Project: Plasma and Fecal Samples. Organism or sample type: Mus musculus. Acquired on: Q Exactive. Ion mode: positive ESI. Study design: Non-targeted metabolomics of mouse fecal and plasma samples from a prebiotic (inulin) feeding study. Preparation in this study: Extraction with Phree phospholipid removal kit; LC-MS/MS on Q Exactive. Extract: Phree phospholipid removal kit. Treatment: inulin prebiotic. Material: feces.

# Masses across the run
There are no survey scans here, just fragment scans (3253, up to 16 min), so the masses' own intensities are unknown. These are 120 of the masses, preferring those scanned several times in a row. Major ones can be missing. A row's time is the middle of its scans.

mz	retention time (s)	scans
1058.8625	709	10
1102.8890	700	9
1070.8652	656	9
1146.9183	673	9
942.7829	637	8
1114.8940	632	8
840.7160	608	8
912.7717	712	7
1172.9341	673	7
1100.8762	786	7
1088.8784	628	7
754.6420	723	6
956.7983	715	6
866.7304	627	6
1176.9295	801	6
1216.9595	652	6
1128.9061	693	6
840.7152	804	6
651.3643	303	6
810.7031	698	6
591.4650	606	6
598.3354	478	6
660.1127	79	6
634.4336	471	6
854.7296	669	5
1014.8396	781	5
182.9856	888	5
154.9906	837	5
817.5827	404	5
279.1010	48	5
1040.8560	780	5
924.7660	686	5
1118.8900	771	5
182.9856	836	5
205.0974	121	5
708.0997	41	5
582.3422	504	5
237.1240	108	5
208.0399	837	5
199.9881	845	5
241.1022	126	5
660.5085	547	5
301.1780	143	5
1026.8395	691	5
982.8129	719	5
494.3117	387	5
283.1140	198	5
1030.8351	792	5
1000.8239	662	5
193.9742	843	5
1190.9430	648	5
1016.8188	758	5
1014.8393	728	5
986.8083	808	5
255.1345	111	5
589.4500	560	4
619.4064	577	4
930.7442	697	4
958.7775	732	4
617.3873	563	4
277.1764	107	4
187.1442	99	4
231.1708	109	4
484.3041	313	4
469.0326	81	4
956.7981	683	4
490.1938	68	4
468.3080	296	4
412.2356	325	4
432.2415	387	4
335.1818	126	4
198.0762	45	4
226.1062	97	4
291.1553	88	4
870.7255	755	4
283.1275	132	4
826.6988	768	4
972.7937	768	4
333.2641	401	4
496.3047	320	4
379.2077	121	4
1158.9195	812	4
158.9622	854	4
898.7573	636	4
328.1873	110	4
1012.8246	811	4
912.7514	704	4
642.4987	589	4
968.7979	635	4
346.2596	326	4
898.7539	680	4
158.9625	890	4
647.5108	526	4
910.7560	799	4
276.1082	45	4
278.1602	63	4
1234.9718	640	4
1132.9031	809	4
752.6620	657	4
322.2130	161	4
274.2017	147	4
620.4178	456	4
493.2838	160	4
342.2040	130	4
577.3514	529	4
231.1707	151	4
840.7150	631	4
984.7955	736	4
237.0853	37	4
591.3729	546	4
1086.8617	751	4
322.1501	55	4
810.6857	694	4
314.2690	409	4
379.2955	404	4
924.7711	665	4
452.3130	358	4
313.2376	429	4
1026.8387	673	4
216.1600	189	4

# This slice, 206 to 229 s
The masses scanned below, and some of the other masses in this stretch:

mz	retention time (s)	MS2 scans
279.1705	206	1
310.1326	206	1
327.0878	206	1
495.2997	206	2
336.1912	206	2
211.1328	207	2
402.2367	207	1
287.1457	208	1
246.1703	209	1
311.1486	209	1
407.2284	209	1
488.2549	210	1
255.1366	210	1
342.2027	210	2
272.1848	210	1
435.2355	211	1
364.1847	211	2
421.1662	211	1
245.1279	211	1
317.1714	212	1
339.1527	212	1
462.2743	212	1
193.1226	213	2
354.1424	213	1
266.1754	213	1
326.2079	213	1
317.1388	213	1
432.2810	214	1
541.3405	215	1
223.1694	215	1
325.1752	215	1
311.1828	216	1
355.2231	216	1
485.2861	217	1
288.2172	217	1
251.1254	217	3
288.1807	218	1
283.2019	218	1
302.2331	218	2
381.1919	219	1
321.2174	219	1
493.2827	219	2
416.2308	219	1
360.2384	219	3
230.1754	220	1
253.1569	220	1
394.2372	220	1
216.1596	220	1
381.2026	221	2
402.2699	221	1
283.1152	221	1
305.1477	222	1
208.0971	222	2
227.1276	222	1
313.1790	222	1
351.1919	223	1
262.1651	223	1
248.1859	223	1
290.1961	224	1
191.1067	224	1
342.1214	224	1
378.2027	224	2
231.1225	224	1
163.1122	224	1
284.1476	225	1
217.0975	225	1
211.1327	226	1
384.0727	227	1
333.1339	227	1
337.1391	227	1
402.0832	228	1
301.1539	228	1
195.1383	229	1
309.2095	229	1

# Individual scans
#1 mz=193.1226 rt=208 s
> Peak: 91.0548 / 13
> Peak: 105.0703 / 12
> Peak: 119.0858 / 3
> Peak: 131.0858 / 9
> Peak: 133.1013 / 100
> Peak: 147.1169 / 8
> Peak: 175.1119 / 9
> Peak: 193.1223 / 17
Composition C12H17O2+; not identified further. (p = 1.00).
Assigned peaks:
91.0548: C7H7+
105.0703: C8H9+
131.0858: C10H11+
133.1013: C10H13+
147.1169: C11H15+
175.1119: C12H15O+
193.1223: C12H17O2+ (precursor)

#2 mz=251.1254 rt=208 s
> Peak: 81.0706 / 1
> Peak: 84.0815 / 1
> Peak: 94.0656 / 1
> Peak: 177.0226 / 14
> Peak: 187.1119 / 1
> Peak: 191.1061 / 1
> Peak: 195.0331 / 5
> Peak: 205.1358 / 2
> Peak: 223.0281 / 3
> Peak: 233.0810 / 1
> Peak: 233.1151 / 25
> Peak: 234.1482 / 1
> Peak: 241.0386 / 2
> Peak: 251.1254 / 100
Likely formula C12H20O4 ([M+Na]+, ion C12H20NaO4+). (p = 0.78).
Assigned peaks:
81.0706: C6H9+
233.1151: C12H18NaO3+
251.1254: C12H20NaO4+ (precursor)

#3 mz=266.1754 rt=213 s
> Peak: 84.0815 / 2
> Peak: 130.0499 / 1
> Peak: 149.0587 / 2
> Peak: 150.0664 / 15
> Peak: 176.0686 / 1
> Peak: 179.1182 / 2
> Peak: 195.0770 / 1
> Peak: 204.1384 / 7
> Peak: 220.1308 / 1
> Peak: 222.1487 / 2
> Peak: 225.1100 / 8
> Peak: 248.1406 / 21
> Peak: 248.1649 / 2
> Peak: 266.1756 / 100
Likely formula C15H23NO3 ([M+H]+, ion C15H24NO3+). (p = 0.86).
Assigned peaks:
84.0815: C5H10N+
130.0499: C5H8NO3+
204.1384: C13H18NO+
222.1487: C13H20NO2+
248.1406: C15H20O3+•
248.1649: C15H22NO2+
266.1756: C15H24NO3+ (precursor)
Possible structures for C15H23NO3 [M+H]+ (probability):
Etilefrine pivalate, CCNCC(O)c1cccc(OC(=O)C(C)(C)C)c1: 0.10
not listed: 0.90

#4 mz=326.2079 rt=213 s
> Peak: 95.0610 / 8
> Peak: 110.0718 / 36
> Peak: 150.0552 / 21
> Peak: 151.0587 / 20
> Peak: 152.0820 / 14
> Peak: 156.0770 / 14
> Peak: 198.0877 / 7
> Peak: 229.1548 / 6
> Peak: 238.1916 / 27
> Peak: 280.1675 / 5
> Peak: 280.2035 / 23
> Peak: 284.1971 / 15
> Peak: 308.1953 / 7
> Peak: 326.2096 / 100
Likely formula C16H27N3O4 ([M+H]+, ion C16H28N3O4+). (p = 0.95).
Assigned peaks:
95.0610: C5H7N2+
110.0718: C5H8N3+
150.0552: C8H8NO2+
152.0820: C7H10N3O+
156.0770: C6H10N3O2+
198.0877: C8H12N3O3+
229.1548: C11H21N2O3+
238.1916: C13H24N3O+
280.2035: C15H26N3O2+
284.1971: C14H26N3O3+
326.2096: C16H28N3O4+ (precursor)

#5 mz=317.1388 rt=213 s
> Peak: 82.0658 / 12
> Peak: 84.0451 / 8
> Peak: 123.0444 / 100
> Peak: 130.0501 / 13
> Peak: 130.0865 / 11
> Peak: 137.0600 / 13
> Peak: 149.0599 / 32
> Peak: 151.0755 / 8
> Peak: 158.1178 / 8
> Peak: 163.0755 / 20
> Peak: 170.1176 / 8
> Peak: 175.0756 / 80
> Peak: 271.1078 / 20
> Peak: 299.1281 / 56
Composition C18H21O5+; not identified further. (p = 1.00).
Assigned peaks:
123.0444: C7H7O2+
137.0600: C8H9O2+
149.0599: C9H9O2+
151.0755: C9H11O2+
163.0755: C10H11O2+
175.0756: C11H11O2+
299.1281: C18H19O4+

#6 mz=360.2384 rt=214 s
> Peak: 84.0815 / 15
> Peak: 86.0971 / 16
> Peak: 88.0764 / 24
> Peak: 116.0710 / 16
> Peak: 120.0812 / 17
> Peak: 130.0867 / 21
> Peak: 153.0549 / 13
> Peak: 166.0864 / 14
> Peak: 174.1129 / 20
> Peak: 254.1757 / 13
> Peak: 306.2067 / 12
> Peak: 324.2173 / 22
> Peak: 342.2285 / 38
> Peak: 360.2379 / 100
Ion formula probably C18H34NO6+. (p = 0.78).
Assigned peaks:
84.0815: C5H10N+
86.0971: C5H12N+
88.0764: C4H10NO+
116.0710: C5H10NO2+
120.0812: C8H10N+
130.0867: C6H12NO2+
153.0549: C8H9O3+
166.0864: C9H12NO2+
174.1129: C8H16NO3+
254.1757: C14H24NO3+
306.2067: C18H28NO3+
324.2173: C18H30NO4+
342.2285: C18H32NO5+
360.2379: C18H34NO6+ (precursor)

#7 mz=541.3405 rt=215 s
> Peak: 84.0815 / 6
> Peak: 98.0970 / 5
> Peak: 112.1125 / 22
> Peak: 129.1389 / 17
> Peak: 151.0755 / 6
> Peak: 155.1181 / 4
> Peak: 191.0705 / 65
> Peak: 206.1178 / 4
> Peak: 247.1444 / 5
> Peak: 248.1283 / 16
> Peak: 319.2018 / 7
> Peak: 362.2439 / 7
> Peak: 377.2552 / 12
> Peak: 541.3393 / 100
Likely formula C30H44N4O5 ([M+H]+, ion C30H45N4O5+). (p = 0.90).
Assigned peaks:
84.0815: C5H10N+
98.0970: C6H12N+
112.1125: C7H14N+
129.1389: C7H17N2+
151.0755: C9H11O2+
155.1181: C8H15N2O+
191.0705: C11H11O3+
206.1178: C12H16NO2+
247.1444: C14H19N2O2+
248.1283: C14H18NO3+
319.2018: C18H27N2O3+
362.2439: C20H32N3O3+
377.2552: C20H33N4O3+
541.3393: C30H45N4O5+ (precursor)

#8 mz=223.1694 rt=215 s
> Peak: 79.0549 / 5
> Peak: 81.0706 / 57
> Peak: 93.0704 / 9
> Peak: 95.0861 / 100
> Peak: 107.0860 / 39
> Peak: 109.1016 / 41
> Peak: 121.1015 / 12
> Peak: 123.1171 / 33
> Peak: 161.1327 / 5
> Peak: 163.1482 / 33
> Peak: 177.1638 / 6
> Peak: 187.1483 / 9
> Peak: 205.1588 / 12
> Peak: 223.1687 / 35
Composition C14H23O2+; not identified further. (p = 1.00).
Assigned peaks:
79.0549: C6H7+
81.0706: C6H9+
93.0704: C7H9+
95.0861: C7H11+
107.0860: C8H11+
109.1016: C8H13+
123.1171: C9H15+
161.1327: C12H17+
163.1482: C12H19+
177.1638: C13H21+
187.1483: C14H19+
205.1588: C14H21O+
223.1687: C14H23O2+ (precursor)

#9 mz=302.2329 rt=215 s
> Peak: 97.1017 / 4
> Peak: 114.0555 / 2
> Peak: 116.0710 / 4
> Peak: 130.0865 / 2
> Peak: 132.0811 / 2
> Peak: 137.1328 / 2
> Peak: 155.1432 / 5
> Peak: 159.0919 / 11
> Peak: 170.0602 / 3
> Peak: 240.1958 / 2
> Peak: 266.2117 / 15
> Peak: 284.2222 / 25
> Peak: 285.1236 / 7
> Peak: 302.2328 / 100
Likely formula C16H31NO4 ([M+H]+, ion C16H32NO4+). (p = 0.83).
Assigned peaks:
97.1017: C7H13+
114.0555: C5H8NO2+
116.0710: C5H10NO2+
130.0865: C6H12NO2+
132.0811: C9H10N+
137.1328: C10H17+
155.1432: C10H19O+
240.1958: C14H26NO2+
266.2117: C16H28NO2+
284.2222: C16H30NO3+
302.2328: C16H32NO4+ (precursor)

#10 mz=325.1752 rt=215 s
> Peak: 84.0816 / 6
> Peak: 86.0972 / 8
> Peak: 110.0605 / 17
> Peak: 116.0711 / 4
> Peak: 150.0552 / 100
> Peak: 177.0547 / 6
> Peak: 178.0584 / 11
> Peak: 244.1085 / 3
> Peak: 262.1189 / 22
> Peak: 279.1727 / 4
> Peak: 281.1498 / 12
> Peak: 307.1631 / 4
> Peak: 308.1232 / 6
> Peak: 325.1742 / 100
Candidate ion formulas, none certain: C16H25N2O5+ 0.76. Top candidate: [M+H]+ of C16H24N2O5. Assuming C16H25N2O5+: assigned product ions: 281.1498 C14H21N2O4+, 177.0547 C10H9O3+, 150.0552 C8H8NO2+, 110.0605 C6H8NO+, 86.0972 C5H12N+, 84.0816 C5H10N+.

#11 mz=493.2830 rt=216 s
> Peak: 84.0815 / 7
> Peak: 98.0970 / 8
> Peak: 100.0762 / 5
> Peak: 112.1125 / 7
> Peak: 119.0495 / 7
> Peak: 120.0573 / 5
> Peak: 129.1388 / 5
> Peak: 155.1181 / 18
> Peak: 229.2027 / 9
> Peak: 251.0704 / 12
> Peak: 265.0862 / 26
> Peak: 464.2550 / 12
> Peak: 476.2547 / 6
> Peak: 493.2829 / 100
Likely formula C28H36N4O4 ([M+H]+, ion C28H37N4O4+). (p = 0.74).
Assigned peaks:
84.0815: C5H10N+
98.0970: C6H12N+
100.0762: C5H10NO+
112.1125: C7H14N+
119.0495: C8H7O+
120.0573: C8H8O+•
129.1388: C7H17N2+
155.1181: C8H15N2O+
229.2027: C11H25N4O+
251.0704: C16H11O3+
265.0862: C17H13O3+
464.2550: C27H34N3O4+
476.2547: C28H34N3O4+
493.2829: C28H37N4O4+ (precursor)
Possible structures for C28H36N4O4 [M+H]+ (probability):
O=C1C2c3cc(ccc3OC2c2ccc(O)cc2)C2CC(O)=NCCCN1CCCCNCCCN2: 0.24
O=C1CC2NCCCNCCCCN(CCCN1)C(=O)C=Cc1ccc(O)c(c1)Oc1ccc2cc1: 0.20
O=C1CC2NCCCNCCCCN(CCCN1)C(=O)C1c3c(cccc32)OC1c1ccc(O)cc1: 0.06
O=C1CC2NCCCCNCCCN(CCCN1)C(=O)C1c3cc2ccc3OC1c1ccc(O)cc1: 0.03
not listed: 0.47

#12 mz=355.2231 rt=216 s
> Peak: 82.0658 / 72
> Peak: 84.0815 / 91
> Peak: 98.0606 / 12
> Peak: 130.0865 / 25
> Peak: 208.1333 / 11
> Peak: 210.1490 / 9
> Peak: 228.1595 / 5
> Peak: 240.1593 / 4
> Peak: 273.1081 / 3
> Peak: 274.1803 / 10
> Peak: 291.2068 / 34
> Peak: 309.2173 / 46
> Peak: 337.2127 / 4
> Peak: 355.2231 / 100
C18H31N2O5+ fits the precursor's mass; [M+H]+ of C18H30N2O5. Structure not assigned.
Assigned peaks:
82.0658: C5H8N+
84.0815: C5H10N+
98.0606: C5H8NO+
130.0865: C6H12NO2+
208.1333: C12H18NO2+
210.1490: C12H20NO2+
228.1595: C12H22NO3+
274.1803: C17H24NO2+
291.2068: C17H27N2O2+
309.2173: C17H29N2O3+
337.2127: C18H29N2O4+
355.2231: C18H31N2O5+ (precursor)

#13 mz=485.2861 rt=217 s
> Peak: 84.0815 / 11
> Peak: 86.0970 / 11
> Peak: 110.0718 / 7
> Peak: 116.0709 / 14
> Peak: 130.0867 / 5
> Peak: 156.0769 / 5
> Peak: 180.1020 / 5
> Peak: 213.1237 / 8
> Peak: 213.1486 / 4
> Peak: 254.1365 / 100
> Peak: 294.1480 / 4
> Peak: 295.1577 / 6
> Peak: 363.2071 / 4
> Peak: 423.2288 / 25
Fragments with one fitting formula: 130.0867 C6H12NO2+, 116.0709 C5H10NO2+, 86.0970 C5H12N+, 84.0815 C5H10N+.

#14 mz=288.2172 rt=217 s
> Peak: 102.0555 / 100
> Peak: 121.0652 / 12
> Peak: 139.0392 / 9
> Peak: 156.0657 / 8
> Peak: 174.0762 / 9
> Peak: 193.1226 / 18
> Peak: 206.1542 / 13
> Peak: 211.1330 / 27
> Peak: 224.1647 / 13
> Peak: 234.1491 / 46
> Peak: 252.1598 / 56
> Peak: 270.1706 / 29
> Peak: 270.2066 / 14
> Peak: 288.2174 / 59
Composition C15H30NO4+; not identified further. (p = 0.92).
Assigned peaks:
102.0555: C4H8NO2+
121.0652: C8H9O+
139.0392: C7H7O3+
156.0657: C7H10NO3+
174.0762: C7H12NO4+
193.1226: C12H17O2+
206.1542: C13H20NO+
211.1330: C12H19O3+
224.1647: C13H22NO2+
270.2066: C15H28NO3+
288.2174: C15H30NO4+ (precursor)

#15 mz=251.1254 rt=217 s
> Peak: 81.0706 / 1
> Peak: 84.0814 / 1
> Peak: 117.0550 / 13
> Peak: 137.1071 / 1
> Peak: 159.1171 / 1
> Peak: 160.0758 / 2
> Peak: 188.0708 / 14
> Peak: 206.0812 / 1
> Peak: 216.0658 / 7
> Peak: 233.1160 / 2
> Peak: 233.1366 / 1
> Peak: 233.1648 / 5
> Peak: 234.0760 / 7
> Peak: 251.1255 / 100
Likely formula C12H20O4 ([M+Na]+, ion C12H20NaO4+).

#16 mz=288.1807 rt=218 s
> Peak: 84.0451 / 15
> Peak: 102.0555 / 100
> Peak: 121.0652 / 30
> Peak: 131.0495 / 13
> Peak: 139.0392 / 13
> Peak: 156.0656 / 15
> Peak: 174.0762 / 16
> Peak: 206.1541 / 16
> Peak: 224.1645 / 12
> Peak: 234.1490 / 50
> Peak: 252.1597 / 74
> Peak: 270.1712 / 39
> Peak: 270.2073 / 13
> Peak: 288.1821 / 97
Likely formula C14H25NO5 ([M+H]+, ion C14H26NO5+). (p = 0.93).
Assigned peaks:
84.0451: C4H6NO+
102.0555: C4H8NO2+
121.0652: C8H9O+
131.0495: C9H7O+
139.0392: C7H7O3+
156.0656: C7H10NO3+
174.0762: C7H12NO4+
206.1541: C13H20NO+
224.1645: C13H22NO2+
234.1490: C14H20NO2+
252.1597: C14H22NO3+
270.1712: C14H24NO4+
288.1821: C14H26NO5+ (precursor)

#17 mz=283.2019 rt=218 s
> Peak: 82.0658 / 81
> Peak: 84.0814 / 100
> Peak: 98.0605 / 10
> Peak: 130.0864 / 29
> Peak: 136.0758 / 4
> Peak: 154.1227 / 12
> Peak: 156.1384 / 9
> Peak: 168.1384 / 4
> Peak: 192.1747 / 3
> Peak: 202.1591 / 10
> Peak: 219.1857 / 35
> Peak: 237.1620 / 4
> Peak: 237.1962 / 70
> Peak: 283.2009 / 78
Composition C15H27N2O3+; not identified further. (p = 0.96).
Assigned peaks:
82.0658: C5H8N+
84.0814: C5H10N+
98.0605: C5H8NO+
130.0864: C6H12NO2+
136.0758: C8H10NO+
154.1227: C9H16NO+
156.1384: C9H18NO+
168.1384: C10H18NO+
202.1591: C14H20N+
219.1857: C14H23N2+
237.1962: C14H25N2O+
283.2009: C15H27N2O3+ (precursor)

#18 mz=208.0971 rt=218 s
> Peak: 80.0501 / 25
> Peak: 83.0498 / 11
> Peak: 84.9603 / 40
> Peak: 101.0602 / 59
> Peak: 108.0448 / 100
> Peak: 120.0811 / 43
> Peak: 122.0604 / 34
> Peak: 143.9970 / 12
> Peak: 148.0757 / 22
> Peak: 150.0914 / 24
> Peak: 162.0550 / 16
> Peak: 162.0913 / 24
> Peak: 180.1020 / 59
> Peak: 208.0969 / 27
Composition C11H14NO3+; not identified further. (p = 0.99).
Assigned peaks:
80.0501: C5H6N+
83.0498: C5H7O+
101.0602: C5H9O2+
108.0448: C6H6NO+
120.0811: C8H10N+
122.0604: C7H8NO+
148.0757: C9H10NO+
150.0914: C9H12NO+
162.0550: C9H8NO2+
162.0913: C10H12NO+
180.1020: C10H14NO2+
208.0969: C11H14NO3+ (precursor)
Possible structures (probability):
5-[2-formyl-5-(hydroxymethyl)pyrrol-1-yl]pentanoic acid, O=Cc1ccc(CO)n1CCCCC(=O)O as [M+H-H2O]+ (in silico): 0.06
CC(C)C1C(=O)OCc2ccc(C=O)n21 as [M+H]+: 0.06
CC(CC(=O)O)Cn1c(C=O)ccc1CO as [M+H-H2O]+ (in silico): 0.03
not listed: 0.85

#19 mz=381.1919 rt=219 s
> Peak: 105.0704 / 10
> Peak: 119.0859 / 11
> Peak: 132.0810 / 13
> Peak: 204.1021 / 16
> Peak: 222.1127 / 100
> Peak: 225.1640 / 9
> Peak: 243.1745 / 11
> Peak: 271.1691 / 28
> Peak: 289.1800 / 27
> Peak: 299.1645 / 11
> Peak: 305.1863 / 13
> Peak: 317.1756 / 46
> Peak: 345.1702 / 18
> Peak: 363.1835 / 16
Ion formula probably C20H29O7+. A better scan would help confirm this. (p = 0.73).
Assigned peaks:
105.0704: C8H9+
119.0859: C9H11+
225.1640: C17H21+
243.1745: C17H23O+
271.1691: C18H23O2+
289.1800: C18H25O3+
299.1645: C19H23O3+
317.1756: C19H25O4+
345.1702: C20H25O5+

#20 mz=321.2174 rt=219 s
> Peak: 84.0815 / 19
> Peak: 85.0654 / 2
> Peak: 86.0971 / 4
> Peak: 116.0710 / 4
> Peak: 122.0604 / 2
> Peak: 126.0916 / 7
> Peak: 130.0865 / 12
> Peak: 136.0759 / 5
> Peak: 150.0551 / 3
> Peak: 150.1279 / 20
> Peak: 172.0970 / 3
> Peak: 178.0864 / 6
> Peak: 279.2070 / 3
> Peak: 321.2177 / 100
Likely formula C18H28N2O3 ([M+H]+, ion C18H29N2O3+). (p = 0.97). Likely class: Carboxylic acids and derivatives.
Assigned peaks:
84.0815: C5H10N+
85.0654: C5H9O+
86.0971: C5H12N+
116.0710: C5H10NO2+
122.0604: C7H8NO+
126.0916: C7H12NO+
130.0865: C6H12NO2+
136.0759: C8H10NO+
150.0551: C8H8NO2+
150.1279: C10H16N+
172.0970: C8H14NO3+
178.0864: C10H12NO2+
279.2070: C16H27N2O2+
321.2177: C18H29N2O3+ (precursor)

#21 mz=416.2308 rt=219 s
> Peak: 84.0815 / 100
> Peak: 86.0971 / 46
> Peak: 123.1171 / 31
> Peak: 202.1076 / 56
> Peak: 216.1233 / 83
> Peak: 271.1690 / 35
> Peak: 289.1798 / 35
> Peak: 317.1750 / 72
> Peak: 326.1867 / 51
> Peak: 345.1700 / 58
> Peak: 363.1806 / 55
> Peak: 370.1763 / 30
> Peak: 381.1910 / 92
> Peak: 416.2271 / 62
Fragments with one fitting formula: 123.1171 C9H15+, 86.0971 C5H12N+, 84.0815 C5H10N+. Often a marker: 86.0971 (leucine or isoleucine immonium), 84.0815 (lysine or pipecolate immonium); isomers are possible.

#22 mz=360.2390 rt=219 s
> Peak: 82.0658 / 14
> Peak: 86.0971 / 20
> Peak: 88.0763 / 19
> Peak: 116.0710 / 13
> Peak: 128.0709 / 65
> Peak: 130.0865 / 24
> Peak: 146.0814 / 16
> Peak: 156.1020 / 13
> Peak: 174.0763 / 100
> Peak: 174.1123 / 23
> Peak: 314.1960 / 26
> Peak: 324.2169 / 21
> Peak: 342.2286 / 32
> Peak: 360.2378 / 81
Ion formula probably C18H34NO6+. A better scan would help confirm this. (p = 0.86).
Assigned peaks:
82.0658: C5H8N+
86.0971: C5H12N+
88.0763: C4H10NO+
116.0710: C5H10NO2+
128.0709: C6H10NO2+
130.0865: C6H12NO2+
146.0814: C6H12NO3+
156.1020: C8H14NO2+
174.0763: C7H12NO4+
174.1123: C8H16NO3+
314.1960: C16H28NO5+
324.2169: C18H30NO4+
342.2286: C18H32NO5+
360.2378: C18H34NO6+ (precursor)

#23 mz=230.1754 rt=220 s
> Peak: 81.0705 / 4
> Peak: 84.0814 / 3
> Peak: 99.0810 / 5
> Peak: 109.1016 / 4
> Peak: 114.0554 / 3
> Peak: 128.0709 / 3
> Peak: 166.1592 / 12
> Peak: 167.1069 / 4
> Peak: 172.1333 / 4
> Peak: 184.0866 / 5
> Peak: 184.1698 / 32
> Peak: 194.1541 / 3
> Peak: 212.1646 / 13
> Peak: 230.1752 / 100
Likely formula C12H23NO3 ([M+H]+, ion C12H24NO3+). (p = 0.83).
Assigned peaks:
81.0705: C6H9+
84.0814: C5H10N+
99.0810: C6H11O+
109.1016: C8H13+
114.0554: C5H8NO2+
128.0709: C6H10NO2+
166.1592: C11H20N+
167.1069: C10H15O2+
172.1333: C9H18NO2+
184.1698: C11H22NO+
194.1541: C12H20NO+
212.1646: C12H22NO2+
230.1752: C12H24NO3+ (precursor)

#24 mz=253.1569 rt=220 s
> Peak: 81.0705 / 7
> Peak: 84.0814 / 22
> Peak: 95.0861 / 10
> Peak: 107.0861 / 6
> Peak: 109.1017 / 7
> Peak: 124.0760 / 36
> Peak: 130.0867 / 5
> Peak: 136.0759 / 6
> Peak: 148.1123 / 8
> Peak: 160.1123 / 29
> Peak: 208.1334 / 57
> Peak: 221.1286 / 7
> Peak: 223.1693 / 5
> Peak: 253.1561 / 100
Fragments with one fitting formula: 130.0867 C6H12NO2+, 124.0760 C7H10NO+, 109.1017 C8H13+, 107.0861 C8H11+, 95.0861 C7H11+, 84.0814 C5H10N+, 81.0705 C6H9+. Often a marker: 84.0814 (lysine or pipecolate immonium); isomers are possible.

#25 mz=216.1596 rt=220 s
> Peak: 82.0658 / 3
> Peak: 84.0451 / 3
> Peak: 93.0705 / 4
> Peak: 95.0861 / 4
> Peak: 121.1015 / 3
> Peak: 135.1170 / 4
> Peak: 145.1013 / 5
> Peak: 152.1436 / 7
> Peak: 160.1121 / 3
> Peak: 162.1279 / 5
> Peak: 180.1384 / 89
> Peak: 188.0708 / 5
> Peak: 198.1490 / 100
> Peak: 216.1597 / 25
Likely formula C11H21NO3 ([M+H]+, ion C11H22NO3+). (p = 0.90).
Assigned peaks:
135.1170: C10H15+
145.1013: C11H13+
152.1436: C10H18N+
162.1279: C11H16N+
180.1384: C11H18NO+
198.1490: C11H20NO2+
216.1597: C11H22NO3+ (precursor)

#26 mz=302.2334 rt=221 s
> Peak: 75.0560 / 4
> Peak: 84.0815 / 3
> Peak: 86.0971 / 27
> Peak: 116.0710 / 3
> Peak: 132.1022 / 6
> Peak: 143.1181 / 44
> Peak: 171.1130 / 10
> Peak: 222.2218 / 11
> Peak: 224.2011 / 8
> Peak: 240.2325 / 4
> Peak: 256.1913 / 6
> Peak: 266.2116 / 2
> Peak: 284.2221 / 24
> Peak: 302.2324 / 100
Likely formula C16H31NO4 ([M+H]+, ion C16H32NO4+). A better scan would help confirm this. (p = 0.74).
Assigned peaks:
84.0815: C5H10N+
86.0971: C5H12N+
116.0710: C5H10NO2+
132.1022: C6H14NO2+
222.2218: C15H28N+
224.2011: C14H26NO+
240.2325: C15H30NO+
256.1913: C14H26NO3+
266.2116: C16H28NO2+
284.2221: C16H30NO3+
302.2324: C16H32NO4+ (precursor)

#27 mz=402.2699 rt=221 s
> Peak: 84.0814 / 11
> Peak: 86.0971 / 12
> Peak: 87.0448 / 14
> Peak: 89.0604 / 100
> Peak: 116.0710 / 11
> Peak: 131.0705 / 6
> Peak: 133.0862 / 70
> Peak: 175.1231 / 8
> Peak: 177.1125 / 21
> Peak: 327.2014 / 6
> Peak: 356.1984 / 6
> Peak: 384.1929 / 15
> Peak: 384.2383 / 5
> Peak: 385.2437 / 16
Likely formula C17H36O9 ([M+NH4]+, ion C17H40NO9+). A better scan would help confirm this. (p = 0.92).
Assigned peaks:
87.0448: C4H7O2+
89.0604: C4H9O2+
131.0705: C6H11O3+
133.0862: C6H13O3+
177.1125: C8H17O4+
327.2014: C14H31O8+
385.2437: C17H37O9+
Possible structures for C17H36O9 [M+NH4]+ (probability):
COCCOCCOCCOCCOCCOCCOCCOCCO: 0.21
OCCOCCOCCOCCCOCCOCCOCCOCCO (in silico): 0.05
OCCOCCOCCCOCCOCCOCCOCCOCCO (in silico): 0.03
not listed: 0.71

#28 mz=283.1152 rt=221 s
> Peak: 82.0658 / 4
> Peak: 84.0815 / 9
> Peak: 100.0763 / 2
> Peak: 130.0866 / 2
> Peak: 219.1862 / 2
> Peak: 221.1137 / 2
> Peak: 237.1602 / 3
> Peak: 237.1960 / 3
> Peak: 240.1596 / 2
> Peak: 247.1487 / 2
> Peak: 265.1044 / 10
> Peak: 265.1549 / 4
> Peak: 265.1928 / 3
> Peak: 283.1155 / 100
Neutral losses: H2O to 265.1044. Fragments with one fitting formula: 130.0866 C6H12NO2+, 100.0763 C5H10NO+, 82.0658 C5H8N+. Candidate ion formulas, none certain: C10H23N2O3S2+ 0.26.

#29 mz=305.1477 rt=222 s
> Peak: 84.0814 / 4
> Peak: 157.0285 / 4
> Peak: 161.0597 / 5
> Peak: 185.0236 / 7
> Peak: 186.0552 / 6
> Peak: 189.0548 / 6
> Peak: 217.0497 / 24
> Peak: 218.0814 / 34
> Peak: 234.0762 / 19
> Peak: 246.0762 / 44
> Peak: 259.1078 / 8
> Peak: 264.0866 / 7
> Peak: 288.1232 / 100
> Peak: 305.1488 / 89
Likely formula C16H20N2O4 ([M+H]+, ion C16H21N2O4+). (p = 0.96).
Assigned peaks:
161.0597: C10H9O2+
186.0552: C11H8NO2+
189.0548: C11H9O3+
217.0497: C12H9O4+
218.0814: C12H12NO3+
234.0762: C12H12NO4+
246.0762: C13H12NO4+
259.1078: C14H15N2O3+
288.1232: C16H18NO4+
305.1488: C16H21N2O4+ (precursor)
Possible structures for C16H20N2O4 [M+H]+ (probability):
COc1cc(C=C2CC(=O)N(CCCCN)C2=O)ccc1O (in silico): 0.12
not listed: 0.88

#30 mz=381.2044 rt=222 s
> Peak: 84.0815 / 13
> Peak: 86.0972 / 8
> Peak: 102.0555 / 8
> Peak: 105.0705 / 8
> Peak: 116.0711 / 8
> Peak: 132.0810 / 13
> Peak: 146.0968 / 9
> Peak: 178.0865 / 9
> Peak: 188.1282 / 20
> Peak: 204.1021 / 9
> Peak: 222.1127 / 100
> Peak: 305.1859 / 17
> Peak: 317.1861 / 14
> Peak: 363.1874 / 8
Fragments with one fitting formula: 146.0968 C10H12N+, 132.0810 C9H10N+, 116.0711 C5H10NO2+, 105.0705 C8H9+, 102.0555 C4H8NO2+, 86.0972 C5H12N+, 84.0815 C5H10N+.

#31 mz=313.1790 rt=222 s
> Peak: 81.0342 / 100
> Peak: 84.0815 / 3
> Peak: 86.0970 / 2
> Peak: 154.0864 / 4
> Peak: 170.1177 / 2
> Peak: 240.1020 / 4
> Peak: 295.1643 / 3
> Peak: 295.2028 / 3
Ion formula probably C20H25O3+. The call may need more than this one scan. (p = 0.68).
Assigned peaks:
81.0342: C5H5O+
Possible structures for C20H24O3 [M+H]+ (probability):
CC(C)=CCCC1(C)c2c(c3c(C)cccc3oc2=O)OC1C: 0.17
not listed: 0.83

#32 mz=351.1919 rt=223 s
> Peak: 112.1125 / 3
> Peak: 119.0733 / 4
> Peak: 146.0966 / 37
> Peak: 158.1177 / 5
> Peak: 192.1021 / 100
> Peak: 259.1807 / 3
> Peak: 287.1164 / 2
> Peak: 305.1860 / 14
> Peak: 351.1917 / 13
Likely formula C18H26N2O5 ([M+H]+, ion C18H27N2O5+). (p = 0.98). Likely class: Carboxylic acids and derivatives.
Assigned peaks:
146.0966: C10H12N+
158.1177: C8H16NO2+
192.1021: C11H14NO2+
305.1860: C17H25N2O3+
351.1917: C18H27N2O5+ (precursor)
Possible structures for C18H26N2O5 [M+H]+ (probability):
CC(C)CC(NC(=O)C(C)NC(Cc1ccccc1)C(=O)O)C(=O)O (in silico): 0.07
CCC(C)C(NC(=O)C(C)NC(Cc1ccccc1)C(=O)O)C(=O)O (in silico): 0.06
not listed: 0.87

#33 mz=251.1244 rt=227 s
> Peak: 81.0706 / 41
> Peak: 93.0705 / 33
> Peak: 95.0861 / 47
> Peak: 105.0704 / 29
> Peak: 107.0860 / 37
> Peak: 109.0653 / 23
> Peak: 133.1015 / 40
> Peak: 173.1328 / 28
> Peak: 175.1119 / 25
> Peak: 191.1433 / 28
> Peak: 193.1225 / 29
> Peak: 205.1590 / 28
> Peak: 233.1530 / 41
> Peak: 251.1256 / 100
Fragments with one fitting formula: 109.0653 C7H9O+, 107.0860 C8H11+, 95.0861 C7H11+, 93.0705 C7H9+, 81.0706 C6H9+.

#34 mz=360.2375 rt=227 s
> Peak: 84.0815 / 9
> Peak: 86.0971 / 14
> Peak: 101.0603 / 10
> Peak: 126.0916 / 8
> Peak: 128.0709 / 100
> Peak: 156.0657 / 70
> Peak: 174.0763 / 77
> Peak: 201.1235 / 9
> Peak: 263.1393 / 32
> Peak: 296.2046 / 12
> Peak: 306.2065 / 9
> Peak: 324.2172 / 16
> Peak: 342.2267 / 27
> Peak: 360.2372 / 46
Composition C18H34NO6+; not identified further. (p = 0.96).
Assigned peaks:
84.0815: C5H10N+
86.0971: C5H12N+
101.0603: C5H9O2+
126.0916: C7H12NO+
128.0709: C6H10NO2+
156.0657: C7H10NO3+
174.0763: C7H12NO4+
306.2065: C18H28NO3+
324.2172: C18H30NO4+
342.2267: C18H32NO5+
360.2372: C18H34NO6+ (precursor)

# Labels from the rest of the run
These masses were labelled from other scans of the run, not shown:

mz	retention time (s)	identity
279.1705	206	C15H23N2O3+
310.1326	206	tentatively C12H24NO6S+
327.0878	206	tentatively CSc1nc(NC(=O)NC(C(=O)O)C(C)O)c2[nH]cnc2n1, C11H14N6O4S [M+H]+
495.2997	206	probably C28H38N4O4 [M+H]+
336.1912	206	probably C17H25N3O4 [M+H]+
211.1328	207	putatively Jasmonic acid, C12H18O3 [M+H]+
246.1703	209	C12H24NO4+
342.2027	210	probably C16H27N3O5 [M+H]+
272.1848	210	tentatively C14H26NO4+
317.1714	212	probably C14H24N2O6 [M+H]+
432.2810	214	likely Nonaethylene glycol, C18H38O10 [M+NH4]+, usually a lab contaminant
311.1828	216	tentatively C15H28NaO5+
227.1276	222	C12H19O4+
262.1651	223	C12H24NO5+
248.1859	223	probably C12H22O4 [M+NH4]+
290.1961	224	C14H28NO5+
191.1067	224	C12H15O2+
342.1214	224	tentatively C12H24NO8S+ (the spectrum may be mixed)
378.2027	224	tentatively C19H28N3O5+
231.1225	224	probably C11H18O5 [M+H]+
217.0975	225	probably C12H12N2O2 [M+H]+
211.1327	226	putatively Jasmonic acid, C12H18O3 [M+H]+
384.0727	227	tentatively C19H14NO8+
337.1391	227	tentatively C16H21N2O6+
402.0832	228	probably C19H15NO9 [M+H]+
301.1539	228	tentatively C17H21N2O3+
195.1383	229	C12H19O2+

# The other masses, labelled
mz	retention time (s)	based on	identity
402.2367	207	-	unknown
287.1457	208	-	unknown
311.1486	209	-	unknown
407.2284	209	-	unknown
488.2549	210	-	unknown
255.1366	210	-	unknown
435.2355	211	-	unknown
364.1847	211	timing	probably [M+Na]+ of the molecule that gives 342.2027 (C16H27N3O5)
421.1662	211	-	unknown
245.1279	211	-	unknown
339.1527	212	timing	probably [M+Na]+ of the molecule that gives 317.1714 (C14H24N2O6)
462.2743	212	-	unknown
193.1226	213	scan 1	C12H17O2+
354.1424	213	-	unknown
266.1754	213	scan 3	probably C15H23NO3 [M+H]+
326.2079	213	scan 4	probably C16H27N3O4 [M+H]+
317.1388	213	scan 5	C18H21O5+
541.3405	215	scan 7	probably C30H44N4O5 [M+H]+
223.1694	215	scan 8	C14H23O2+
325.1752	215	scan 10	unknown
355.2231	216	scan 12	probably C18H30N2O5 [M+H]+
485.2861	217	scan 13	unknown
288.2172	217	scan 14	C15H30NO4+
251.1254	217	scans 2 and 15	probably C12H20O4 [M+Na]+
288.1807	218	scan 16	probably C14H25NO5 [M+H]+
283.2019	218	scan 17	C15H27N2O3+
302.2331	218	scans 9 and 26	probably C16H31NO4 [M+H]+
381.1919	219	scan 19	tentatively C20H29O7+
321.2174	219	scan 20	probably C18H28N2O3 [M+H]+
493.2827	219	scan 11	probably C28H36N4O4 [M+H]+
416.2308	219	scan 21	unknown
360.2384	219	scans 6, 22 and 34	tentatively C18H34NO6+
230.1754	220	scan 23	probably C12H23NO3 [M+H]+
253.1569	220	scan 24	unknown
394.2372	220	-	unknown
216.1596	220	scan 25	probably C11H21NO3 [M+H]+
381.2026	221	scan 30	unknown
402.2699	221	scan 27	probably C17H36O9 [M+NH4]+
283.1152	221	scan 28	unknown
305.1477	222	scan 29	probably C16H20N2O4 [M+H]+
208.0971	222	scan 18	C11H14NO3+
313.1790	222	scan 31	tentatively C20H25O3+
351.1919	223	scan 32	probably C18H26N2O5 [M+H]+
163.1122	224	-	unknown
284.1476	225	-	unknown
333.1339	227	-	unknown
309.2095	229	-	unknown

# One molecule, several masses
- At 210 s, 2 masses probably come from one molecule, C16H27N3O5: 342.2027 [M+H]+ and 364.1847 [M+Na]+.
- At 212 s, 2 masses probably come from one molecule, C14H24N2O6: 317.1714 [M+H]+ and 339.1527 [M+Na]+.